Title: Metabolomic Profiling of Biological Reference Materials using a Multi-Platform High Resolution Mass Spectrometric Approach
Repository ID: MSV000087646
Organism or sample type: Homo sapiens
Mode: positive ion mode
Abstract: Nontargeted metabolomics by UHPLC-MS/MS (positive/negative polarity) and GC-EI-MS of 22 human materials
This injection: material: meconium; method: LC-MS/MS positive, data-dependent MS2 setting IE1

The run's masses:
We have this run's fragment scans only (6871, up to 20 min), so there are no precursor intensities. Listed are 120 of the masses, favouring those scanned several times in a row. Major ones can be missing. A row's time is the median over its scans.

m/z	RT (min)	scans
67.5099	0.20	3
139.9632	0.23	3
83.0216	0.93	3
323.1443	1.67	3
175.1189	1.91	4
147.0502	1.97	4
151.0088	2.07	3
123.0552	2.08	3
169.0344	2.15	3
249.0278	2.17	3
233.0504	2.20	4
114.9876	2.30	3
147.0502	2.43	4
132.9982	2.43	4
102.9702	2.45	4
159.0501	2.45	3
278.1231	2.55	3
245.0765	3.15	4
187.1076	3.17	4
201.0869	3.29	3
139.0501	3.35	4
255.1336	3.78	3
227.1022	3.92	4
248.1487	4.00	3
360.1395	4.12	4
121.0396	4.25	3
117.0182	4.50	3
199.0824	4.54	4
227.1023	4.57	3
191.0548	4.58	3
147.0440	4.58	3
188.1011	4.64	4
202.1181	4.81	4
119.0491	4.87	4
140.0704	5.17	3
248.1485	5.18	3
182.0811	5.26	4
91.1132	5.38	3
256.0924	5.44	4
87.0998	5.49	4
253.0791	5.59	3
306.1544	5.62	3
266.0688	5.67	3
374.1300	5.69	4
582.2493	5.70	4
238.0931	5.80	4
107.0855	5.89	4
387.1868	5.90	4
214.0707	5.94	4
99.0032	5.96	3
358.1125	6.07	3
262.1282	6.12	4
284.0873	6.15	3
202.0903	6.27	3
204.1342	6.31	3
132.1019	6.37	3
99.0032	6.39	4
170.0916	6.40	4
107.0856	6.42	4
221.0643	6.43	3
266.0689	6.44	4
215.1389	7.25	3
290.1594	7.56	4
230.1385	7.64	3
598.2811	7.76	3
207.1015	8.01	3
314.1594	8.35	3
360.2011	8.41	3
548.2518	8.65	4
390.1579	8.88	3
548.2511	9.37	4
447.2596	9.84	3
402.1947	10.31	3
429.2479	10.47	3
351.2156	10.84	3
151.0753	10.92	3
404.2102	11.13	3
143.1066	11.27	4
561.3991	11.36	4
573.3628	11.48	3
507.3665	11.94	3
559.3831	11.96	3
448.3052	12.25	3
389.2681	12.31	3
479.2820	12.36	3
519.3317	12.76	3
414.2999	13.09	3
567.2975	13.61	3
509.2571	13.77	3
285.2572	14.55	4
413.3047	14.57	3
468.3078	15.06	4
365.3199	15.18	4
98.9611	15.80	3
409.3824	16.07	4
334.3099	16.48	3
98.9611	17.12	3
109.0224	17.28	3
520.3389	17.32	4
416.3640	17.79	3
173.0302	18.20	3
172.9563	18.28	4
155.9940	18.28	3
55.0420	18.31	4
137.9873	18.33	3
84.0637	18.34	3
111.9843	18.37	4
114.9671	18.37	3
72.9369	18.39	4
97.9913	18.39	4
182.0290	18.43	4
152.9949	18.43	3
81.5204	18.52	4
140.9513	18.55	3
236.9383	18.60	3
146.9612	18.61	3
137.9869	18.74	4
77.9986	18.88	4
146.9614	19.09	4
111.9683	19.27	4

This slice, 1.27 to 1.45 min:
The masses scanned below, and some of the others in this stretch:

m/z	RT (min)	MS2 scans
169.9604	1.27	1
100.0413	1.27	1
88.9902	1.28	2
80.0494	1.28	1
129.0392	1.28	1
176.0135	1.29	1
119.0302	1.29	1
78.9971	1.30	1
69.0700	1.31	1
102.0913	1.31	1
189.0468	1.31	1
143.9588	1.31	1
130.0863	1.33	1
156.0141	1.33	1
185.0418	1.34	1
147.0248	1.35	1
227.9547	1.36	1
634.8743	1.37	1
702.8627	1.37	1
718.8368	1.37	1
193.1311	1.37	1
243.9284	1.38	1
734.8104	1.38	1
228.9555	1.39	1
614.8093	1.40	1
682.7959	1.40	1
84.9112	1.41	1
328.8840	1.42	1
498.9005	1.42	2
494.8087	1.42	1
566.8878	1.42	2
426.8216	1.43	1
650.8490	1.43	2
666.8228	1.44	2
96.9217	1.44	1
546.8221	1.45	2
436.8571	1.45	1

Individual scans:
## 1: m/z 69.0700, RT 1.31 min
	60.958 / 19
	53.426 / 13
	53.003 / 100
Best ion formula, uncertain: C5H9+. Another ion of the same compound would help confirm this.

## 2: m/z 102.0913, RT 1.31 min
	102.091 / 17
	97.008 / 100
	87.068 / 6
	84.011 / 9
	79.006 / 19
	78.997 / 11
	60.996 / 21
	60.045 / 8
Best ion formula, uncertain: C5H12NO+. Another ion of the same compound would help confirm this. Much of the strong signal is not assigned to this ion.

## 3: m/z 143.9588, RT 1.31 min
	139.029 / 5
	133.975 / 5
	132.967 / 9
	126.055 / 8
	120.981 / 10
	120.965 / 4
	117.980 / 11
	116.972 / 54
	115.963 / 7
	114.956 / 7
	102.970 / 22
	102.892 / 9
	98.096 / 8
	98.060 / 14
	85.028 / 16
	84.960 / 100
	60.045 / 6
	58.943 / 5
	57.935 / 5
Likely inorganic or metal-containing ion.

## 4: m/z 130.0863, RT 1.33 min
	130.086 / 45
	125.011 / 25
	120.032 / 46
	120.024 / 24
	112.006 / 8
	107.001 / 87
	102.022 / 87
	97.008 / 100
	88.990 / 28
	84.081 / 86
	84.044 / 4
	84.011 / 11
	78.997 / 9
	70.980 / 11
Mass differences fit CH2O2 to 84.081. Ion formula C6H12NO2+; adduct and structure open. Much of the strong signal is not assigned to this ion.

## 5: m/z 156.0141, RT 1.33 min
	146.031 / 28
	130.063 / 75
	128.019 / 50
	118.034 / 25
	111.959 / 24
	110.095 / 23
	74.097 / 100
Probably not a sample metabolite as such: magnesium adduct ion, MgC4H6NO4+. This scan alone may not settle the call.

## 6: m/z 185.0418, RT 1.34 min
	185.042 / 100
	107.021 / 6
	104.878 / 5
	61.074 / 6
Best ion formula, uncertain: C6H10NaO5+. Another ion of the same compound would help confirm this.

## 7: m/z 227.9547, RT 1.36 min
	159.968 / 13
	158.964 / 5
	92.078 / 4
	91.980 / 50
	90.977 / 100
Likely inorganic or metal-containing ion.

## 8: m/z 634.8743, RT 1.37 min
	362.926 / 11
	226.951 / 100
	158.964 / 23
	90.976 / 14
Likely salt cluster ion.

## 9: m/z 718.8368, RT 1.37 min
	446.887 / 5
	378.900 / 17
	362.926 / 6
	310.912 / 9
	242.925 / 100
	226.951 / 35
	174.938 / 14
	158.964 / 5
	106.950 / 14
Probably not a sample metabolite as such: salt cluster ion, C10H10O20Na10K+.

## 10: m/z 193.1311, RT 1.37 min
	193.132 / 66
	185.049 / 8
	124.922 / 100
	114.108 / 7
Ion formula C9H18N2NaO+; adduct and structure open. Another ion of the same compound would help confirm this. Much of the strong signal is not assigned to this ion.

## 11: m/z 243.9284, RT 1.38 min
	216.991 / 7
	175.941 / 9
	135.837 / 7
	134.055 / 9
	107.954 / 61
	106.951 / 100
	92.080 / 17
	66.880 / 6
Likely inorganic or metal-containing ion.

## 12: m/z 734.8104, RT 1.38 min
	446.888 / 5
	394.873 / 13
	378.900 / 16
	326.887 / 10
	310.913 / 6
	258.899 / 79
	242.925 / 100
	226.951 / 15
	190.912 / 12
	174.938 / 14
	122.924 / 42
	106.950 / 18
Probably not a sample metabolite as such: salt cluster ion, C10O10F15Na4K2+.

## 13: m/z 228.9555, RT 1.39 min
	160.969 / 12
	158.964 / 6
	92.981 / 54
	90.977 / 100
Likely inorganic or metal-containing ion.

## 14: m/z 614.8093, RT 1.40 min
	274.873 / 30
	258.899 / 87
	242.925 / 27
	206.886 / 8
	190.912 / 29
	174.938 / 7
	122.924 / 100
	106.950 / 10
Likely inorganic or metal-containing ion.

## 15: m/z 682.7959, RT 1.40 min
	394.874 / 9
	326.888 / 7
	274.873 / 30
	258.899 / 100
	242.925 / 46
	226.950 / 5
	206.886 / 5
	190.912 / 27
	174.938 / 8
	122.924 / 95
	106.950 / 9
Likely inorganic or metal-containing ion.

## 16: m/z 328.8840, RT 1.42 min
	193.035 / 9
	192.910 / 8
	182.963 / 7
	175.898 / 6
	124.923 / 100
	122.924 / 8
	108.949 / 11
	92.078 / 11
Likely inorganic or metal-containing ion.

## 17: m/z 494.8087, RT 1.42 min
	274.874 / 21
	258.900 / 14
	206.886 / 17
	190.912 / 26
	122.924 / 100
Likely inorganic or metal-containing ion.

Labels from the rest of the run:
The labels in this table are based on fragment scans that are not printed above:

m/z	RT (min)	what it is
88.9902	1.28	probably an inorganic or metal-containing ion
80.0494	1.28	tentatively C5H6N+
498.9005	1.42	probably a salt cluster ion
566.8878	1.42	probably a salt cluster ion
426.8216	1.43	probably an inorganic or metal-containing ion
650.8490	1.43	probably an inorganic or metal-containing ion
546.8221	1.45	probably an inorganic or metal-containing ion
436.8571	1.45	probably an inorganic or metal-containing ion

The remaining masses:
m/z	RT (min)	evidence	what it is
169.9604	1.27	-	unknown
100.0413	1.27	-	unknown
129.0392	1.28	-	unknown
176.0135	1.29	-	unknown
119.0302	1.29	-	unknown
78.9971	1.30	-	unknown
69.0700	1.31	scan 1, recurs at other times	tentatively C5H9+ (perhaps background, or a peak's tail)
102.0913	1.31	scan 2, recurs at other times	tentatively C5H12NO+ (the spectrum may be mixed) (perhaps background, or a peak's tail)
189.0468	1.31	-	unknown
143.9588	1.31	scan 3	probably an inorganic or metal-containing ion
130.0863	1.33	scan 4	probably C6H12NO2+ (the spectrum may be mixed)
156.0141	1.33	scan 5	probably a magnesium adduct ion
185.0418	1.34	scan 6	tentatively C6H10NaO5+
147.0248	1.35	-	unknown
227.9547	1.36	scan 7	probably an inorganic or metal-containing ion
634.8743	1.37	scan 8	probably a salt cluster ion
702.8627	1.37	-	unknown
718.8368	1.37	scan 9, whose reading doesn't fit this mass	unknown
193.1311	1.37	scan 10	probably C9H18N2NaO+ (the spectrum may be mixed)
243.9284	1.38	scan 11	probably an inorganic or metal-containing ion
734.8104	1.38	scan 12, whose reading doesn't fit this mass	unknown
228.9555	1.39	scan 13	probably an inorganic or metal-containing ion
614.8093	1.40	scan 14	probably an inorganic or metal-containing ion
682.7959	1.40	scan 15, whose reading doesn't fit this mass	unknown
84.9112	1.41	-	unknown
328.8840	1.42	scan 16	probably an inorganic or metal-containing ion
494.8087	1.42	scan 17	probably an inorganic or metal-containing ion
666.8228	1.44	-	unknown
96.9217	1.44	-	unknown